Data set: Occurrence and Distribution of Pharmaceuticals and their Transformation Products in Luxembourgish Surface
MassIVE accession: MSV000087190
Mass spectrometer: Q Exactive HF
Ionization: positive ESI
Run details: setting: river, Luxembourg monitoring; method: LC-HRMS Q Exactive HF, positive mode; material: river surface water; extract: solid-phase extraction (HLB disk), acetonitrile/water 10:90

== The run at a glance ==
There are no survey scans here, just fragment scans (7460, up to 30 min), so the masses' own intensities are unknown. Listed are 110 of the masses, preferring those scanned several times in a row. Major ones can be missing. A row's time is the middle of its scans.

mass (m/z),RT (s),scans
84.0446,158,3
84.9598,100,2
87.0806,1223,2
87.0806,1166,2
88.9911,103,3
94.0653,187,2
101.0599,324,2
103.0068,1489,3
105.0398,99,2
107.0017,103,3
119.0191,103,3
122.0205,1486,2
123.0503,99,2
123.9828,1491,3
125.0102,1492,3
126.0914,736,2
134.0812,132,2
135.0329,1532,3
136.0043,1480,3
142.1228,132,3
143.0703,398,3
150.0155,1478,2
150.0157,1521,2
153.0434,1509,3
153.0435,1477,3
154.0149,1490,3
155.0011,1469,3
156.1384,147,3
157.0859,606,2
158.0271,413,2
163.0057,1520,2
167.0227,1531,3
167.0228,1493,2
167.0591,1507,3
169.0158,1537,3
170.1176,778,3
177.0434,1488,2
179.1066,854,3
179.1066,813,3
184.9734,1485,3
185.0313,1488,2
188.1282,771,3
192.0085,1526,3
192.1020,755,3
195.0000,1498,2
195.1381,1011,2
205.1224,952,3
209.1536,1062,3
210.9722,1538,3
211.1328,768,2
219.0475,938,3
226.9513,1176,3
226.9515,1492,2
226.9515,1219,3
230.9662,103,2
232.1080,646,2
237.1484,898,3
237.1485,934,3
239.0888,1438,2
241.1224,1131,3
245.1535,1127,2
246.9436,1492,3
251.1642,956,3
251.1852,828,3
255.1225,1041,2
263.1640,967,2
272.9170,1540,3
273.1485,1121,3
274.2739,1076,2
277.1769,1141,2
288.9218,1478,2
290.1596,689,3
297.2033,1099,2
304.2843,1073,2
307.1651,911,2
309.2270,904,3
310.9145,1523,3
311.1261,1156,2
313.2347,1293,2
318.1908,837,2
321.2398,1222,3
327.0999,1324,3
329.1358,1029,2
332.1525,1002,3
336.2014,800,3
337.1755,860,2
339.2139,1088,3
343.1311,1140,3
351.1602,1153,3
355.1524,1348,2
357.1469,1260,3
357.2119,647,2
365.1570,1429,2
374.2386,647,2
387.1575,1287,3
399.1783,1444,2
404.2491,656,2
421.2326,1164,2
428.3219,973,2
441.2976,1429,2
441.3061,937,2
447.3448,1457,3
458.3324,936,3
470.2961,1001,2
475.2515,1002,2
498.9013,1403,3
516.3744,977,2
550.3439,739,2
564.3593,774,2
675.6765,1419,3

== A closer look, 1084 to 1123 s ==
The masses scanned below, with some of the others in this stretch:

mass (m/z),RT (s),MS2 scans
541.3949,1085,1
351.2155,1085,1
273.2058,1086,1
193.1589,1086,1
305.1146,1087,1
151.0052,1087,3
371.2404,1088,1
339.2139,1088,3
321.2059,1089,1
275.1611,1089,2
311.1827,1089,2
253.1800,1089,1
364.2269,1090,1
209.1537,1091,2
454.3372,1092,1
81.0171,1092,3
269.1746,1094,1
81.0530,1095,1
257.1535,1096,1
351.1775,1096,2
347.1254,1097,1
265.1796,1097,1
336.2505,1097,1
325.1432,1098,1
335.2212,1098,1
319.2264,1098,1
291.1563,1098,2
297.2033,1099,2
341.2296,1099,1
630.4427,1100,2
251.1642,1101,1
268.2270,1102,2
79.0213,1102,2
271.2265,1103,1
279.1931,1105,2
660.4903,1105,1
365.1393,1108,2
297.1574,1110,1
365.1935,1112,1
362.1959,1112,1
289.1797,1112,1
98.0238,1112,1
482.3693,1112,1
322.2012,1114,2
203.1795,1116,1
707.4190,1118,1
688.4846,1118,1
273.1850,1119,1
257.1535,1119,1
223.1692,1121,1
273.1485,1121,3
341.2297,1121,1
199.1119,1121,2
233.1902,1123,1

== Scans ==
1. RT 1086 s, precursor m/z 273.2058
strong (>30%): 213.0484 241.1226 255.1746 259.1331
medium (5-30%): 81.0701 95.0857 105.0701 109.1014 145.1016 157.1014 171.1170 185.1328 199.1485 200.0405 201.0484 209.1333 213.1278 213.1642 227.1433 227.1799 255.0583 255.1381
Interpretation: Fragments with one fitting formula: 109.1014 C8H13+, 95.0857 C7H11+, 81.0701 C6H9+. Formula: undetermined. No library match.

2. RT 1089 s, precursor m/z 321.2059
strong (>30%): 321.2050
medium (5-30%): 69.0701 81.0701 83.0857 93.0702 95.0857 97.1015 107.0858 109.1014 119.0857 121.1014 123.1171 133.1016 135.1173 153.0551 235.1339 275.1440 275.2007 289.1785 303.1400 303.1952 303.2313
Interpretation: Composition C19H29O4+; not identified further.
Peak formulas, by exact mass: 321.2050 C19H29O4+ (precursor); 303.1952 C19H27O3+; 275.2007 C18H27O2+; 235.1339 C14H19O3+; 153.0551 C8H9O3+; 135.1173 C10H15+; 133.1016 C10H13+; 123.1171 C9H15+; 121.1014 C9H13+; 119.0857 C9H11+; 109.1014 C8H13+; 107.0858 C8H11+; 97.1015 C7H13+; 95.0857 C7H11+; 93.0702 C7H9+; 83.0857 C6H11+; 81.0701 C6H9+; 69.0701 C5H9+

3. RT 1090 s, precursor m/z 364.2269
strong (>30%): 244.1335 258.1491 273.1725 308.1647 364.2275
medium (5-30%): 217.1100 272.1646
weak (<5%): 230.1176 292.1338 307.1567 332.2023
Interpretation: Ion formula probably C24H30NO2+.
Peak formulas, by exact mass: 364.2275 C24H30NO2+ (precursor); 308.1647 C20H22NO2+; 273.1725 C17H23NO2+•; 272.1646 C17H22NO2+; 258.1491 C16H20NO2+; 244.1335 C15H18NO2+; 217.1100 C13H15NO2+•

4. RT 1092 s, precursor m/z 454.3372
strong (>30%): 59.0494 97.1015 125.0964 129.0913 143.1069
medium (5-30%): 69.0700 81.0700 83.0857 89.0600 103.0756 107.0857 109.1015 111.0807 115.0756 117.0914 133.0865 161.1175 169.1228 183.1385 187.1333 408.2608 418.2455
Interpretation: Likely formula C22H44O8 ([M+NH4]+, ion C22H48NO8+).
Peak formulas, by exact mass: 187.1333 C10H19O3+; 183.1385 C11H19O2+; 169.1228 C10H17O2+; 161.1175 C8H17O3+; 143.1069 C8H15O2+; 133.0865 C6H13O3+; 129.0913 C7H13O2+; 125.0964 C8H13O+; 117.0914 C6H13O2+; 115.0756 C6H11O2+; 111.0807 C7H11O+; 109.1015 C8H13+; 107.0857 C8H11+; 103.0756 C5H11O2+; 97.1015 C7H13+; 89.0600 C4H9O2+; 83.0857 C6H11+; 81.0700 C6H9+; 69.0700 C5H9+; 59.0494 C3H7O+

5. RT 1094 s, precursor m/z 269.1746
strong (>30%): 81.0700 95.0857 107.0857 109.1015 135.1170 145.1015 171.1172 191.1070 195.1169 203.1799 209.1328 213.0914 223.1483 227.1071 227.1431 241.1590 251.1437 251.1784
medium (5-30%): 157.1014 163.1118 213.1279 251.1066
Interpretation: Composition C15H25O4+; not identified further. Another ion of the same compound would help confirm this.

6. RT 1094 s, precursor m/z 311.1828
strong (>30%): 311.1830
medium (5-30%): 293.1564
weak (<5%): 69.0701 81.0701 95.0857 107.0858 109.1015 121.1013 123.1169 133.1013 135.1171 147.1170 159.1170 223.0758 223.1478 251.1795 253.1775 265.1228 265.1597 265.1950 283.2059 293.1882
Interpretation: Fragments with one fitting formula: 159.1170 C12H15+, 147.1170 C11H15+, 135.1171 C10H15+, 133.1013 C10H13+, 123.1169 C9H15+, 121.1013 C9H13+, 109.1015 C8H13+, 107.0858 C8H11+, 95.0857 C7H11+, 81.0701 C6H9+, 69.0701 C5H9+. Formula: undetermined. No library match.

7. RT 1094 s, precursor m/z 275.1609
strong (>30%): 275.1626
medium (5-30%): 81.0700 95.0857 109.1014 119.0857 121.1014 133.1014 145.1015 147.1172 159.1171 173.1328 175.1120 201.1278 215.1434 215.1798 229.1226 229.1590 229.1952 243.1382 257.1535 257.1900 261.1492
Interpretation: Ion formula probably C15H24NaO3+. Another ion of the same compound would help confirm this.
Peak formulas, by exact mass: 275.1626 C15H24NaO3+ (precursor); 215.1434 C15H19O+; 201.1278 C14H17O+; 175.1120 C12H15O+; 173.1328 C13H17+; 159.1171 C12H15+; 147.1172 C11H15+; 145.1015 C11H13+; 133.1014 C10H13+; 121.1014 C9H13+; 119.0857 C9H11+; 109.1014 C8H13+; 95.0857 C7H11+; 81.0700 C6H9+

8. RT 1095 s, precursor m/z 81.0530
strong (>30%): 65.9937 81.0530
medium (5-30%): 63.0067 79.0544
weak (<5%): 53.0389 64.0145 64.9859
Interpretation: Ion formula probably C5H6N+. What was isolated is the M+1 isotope of that ion.

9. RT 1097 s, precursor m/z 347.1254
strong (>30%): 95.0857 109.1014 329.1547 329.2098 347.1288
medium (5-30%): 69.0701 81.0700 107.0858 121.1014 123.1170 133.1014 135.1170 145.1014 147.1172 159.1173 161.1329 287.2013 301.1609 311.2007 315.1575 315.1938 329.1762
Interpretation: Composition C20H20NaO4+; not identified further. Another ion of the same compound would help confirm this.
Peak formulas, by exact mass: 347.1288 C20H20NaO4+ (precursor); 161.1329 C12H17+; 159.1173 C12H15+; 147.1172 C11H15+; 145.1014 C11H13+; 135.1170 C10H15+; 133.1014 C10H13+; 123.1170 C9H15+; 121.1014 C9H13+; 109.1014 C8H13+; 107.0858 C8H11+; 95.0857 C7H11+; 81.0700 C6H9+; 69.0701 C5H9+

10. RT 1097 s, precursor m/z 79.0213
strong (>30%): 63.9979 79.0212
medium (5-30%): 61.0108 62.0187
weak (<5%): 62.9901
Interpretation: C2H6OS, seen as [M+H]+; assigned to Dimethyl sulfoxide, C[S+](C)[O-].
Ranked candidates for C2H6OS [M+H]+: Dimethyl sulfoxide, C[S+](C)[O-]: 0.90; other: 0.10
Peak formulas, by exact mass: 79.0212 C2H7OS+ (precursor); 61.0108 C2H5S+

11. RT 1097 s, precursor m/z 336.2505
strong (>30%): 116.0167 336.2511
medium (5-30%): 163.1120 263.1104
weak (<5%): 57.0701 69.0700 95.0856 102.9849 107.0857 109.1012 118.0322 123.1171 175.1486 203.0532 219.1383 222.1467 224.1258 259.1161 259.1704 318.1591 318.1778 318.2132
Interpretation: Ion formula probably C18H35NNaO3+. Another ion of the same compound would help confirm this.

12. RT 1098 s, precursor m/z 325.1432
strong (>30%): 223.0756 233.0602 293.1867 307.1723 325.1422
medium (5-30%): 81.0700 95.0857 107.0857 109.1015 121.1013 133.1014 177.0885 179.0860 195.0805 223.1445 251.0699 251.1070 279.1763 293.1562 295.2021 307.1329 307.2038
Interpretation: Composition C20H21O4+; not identified further. A better scan would help confirm this.

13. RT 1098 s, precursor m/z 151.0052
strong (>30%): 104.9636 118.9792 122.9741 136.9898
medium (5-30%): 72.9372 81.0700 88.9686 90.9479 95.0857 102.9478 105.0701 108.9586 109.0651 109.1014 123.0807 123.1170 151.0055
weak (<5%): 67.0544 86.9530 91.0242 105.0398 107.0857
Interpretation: Reads as inorganic or metal-containing ion.

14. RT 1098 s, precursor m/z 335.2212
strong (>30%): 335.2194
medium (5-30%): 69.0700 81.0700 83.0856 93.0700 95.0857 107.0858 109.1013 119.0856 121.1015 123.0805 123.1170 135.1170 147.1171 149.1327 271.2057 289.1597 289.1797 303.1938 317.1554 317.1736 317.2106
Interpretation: Losses from the precursor: H2O to 317.2106, C2H6O to 289.1797, CH2O2 + H2O to 271.2057. Fragments with one fitting formula: 149.1327 C11H17+, 147.1171 C11H15+, 135.1170 C10H15+, 123.1170 C9H15+, 123.0805 C8H11O+, 121.1015 C9H13+, 119.0856 C9H11+, 109.1013 C8H13+, 107.0858 C8H11+, 95.0857 C7H11+, 93.0700 C7H9+, 83.0856 C6H11+, 81.0700 C6H9+, 69.0700 C5H9+. Formula: undetermined. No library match.

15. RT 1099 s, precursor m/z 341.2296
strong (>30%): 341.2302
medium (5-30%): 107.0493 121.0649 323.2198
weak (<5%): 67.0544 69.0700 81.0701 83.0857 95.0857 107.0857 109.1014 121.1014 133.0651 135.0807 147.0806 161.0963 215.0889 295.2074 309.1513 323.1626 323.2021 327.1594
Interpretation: Losses from the precursor: H2O to 323.2198. Fragments with one fitting formula: 135.0807 C9H11O+, 121.1014 C9H13+, 121.0649 C8H9O+, 109.1014 C8H13+, 107.0857 C8H11+, 107.0493 C7H7O+, 95.0857 C7H11+, 83.0857 C6H11+, 81.0701 C6H9+, 69.0700 C5H9+, 67.0544 C5H7+. Formula candidates: C17H34NaO5+ 0.11. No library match.

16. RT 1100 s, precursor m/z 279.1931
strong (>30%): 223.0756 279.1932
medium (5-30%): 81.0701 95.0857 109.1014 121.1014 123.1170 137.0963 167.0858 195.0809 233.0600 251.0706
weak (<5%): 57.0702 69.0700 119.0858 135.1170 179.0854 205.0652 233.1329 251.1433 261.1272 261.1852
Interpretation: Ion formula probably C15H28NaO3+. Another ion of the same compound would help confirm this.

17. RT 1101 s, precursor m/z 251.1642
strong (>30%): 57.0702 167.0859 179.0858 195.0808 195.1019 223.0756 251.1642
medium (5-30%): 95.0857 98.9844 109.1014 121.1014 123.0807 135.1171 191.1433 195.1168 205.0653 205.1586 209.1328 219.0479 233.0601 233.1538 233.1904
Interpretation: Likely formula C15H22O3 ([M+H]+, ion C15H23O3+).

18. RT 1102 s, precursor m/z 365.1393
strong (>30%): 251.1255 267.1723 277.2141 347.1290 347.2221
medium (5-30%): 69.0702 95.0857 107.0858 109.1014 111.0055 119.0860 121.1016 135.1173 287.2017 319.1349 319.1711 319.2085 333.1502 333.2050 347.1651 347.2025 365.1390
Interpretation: Losses from the precursor: H2O to 347.1290, CH2O2 to 319.1349. Fragments with one fitting formula: 135.1173 C10H15+, 121.1016 C9H13+, 119.0860 C9H11+, 109.1014 C8H13+, 107.0858 C8H11+, 95.0857 C7H11+, 69.0702 C5H9+. Formula: undetermined. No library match.

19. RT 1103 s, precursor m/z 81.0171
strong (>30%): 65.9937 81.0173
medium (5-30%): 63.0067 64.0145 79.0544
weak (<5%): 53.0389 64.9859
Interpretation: Losses from the precursor: H2O to 63.0067. Formula: undetermined. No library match.

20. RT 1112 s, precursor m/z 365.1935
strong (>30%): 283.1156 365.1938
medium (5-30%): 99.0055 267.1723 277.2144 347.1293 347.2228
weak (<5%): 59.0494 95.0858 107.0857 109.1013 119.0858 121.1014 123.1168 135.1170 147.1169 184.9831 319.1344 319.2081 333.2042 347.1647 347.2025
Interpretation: Ion formula probably C18H30NaO6+.
Peak formulas, by exact mass: 365.1938 C18H30NaO6+ (precursor); 283.1156 C12H20NaO6+; 277.2144 C16H30NaO2+; 135.1170 C10H15+; 109.1013 C8H13+; 107.0857 C8H11+; 99.0055 C2H4NaO3+; 95.0858 C7H11+

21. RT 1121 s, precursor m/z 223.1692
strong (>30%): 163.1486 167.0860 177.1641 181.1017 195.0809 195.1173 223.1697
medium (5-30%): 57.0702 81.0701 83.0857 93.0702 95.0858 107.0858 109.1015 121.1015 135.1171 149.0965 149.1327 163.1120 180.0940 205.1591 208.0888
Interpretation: Likely formula C14H22O2 ([M+H]+, ion C14H23O2+).
Peak formulas, by exact mass: 223.1697 C14H23O2+ (precursor); 205.1591 C14H21O+; 177.1641 C13H21+; 163.1486 C12H19+; 163.1120 C11H15O+; 149.1327 C11H17+; 149.0965 C10H13O+; 135.1171 C10H15+; 121.1015 C9H13+; 109.1015 C8H13+; 107.0858 C8H11+; 95.0858 C7H11+; 93.0702 C7H9+; 83.0857 C6H11+; 81.0701 C6H9+; 57.0702 C4H9+

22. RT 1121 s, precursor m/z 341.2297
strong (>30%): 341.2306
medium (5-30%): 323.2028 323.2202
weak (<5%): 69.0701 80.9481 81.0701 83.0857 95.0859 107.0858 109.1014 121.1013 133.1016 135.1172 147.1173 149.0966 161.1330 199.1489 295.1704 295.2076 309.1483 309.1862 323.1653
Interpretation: Losses from the precursor: H2O to 323.2202. Fragments with one fitting formula: 161.1330 C12H17+, 147.1173 C11H15+, 135.1172 C10H15+, 133.1016 C10H13+, 121.1013 C9H13+, 109.1014 C8H13+, 107.0858 C8H11+, 95.0859 C7H11+, 83.0857 C6H11+, 81.0701 C6H9+, 69.0701 C5H9+. Formula: undetermined. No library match.

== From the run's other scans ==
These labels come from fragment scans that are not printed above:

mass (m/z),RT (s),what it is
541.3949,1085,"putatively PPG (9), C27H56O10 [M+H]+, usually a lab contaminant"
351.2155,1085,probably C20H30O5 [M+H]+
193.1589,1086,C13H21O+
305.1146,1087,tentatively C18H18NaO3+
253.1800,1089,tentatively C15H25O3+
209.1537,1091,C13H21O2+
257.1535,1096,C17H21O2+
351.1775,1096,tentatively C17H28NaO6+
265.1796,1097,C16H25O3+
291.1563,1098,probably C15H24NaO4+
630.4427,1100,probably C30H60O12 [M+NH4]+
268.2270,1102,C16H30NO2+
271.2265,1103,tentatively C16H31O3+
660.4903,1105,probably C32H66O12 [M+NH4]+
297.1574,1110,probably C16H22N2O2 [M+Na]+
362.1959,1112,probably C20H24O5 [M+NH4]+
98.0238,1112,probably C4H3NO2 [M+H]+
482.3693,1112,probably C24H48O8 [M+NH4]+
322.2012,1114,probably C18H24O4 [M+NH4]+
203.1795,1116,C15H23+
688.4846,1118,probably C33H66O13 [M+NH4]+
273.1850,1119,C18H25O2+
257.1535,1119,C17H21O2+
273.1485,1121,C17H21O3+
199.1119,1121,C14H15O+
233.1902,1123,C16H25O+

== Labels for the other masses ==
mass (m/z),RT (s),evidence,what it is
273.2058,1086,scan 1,unlabelled
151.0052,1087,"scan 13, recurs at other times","probably an inorganic or metal-containing ion (perhaps background, or a peak's tail)"
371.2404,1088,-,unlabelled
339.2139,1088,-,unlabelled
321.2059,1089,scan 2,C19H29O4+
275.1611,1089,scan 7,tentatively C15H24NaO3+
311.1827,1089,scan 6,unlabelled
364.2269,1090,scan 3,tentatively C24H30NO2+
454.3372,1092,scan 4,probably C22H44O8 [M+NH4]+
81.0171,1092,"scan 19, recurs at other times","unlabelled (perhaps background, or a peak's tail)"
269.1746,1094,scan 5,probably C15H25O4+
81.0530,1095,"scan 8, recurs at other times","perhaps an isotope peak of C5H6N+ (perhaps background, or a peak's tail)"
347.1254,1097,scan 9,probably C20H20NaO4+
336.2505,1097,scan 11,tentatively C18H35NNaO3+
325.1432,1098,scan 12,probably C20H21O4+
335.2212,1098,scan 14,unlabelled
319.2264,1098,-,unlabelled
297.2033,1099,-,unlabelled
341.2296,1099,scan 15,unlabelled
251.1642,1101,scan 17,probably C15H22O3 [M+H]+
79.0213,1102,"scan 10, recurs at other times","Dimethyl sulfoxide, C2H6OS [M+H]+, usually a lab contaminant (perhaps background, or a peak's tail)"
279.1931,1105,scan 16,tentatively C15H28NaO3+
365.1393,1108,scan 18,unlabelled
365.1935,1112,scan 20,tentatively C18H30NaO6+
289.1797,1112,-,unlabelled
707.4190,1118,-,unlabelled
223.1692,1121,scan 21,probably C14H22O2 [M+H]+
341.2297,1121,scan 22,unlabelled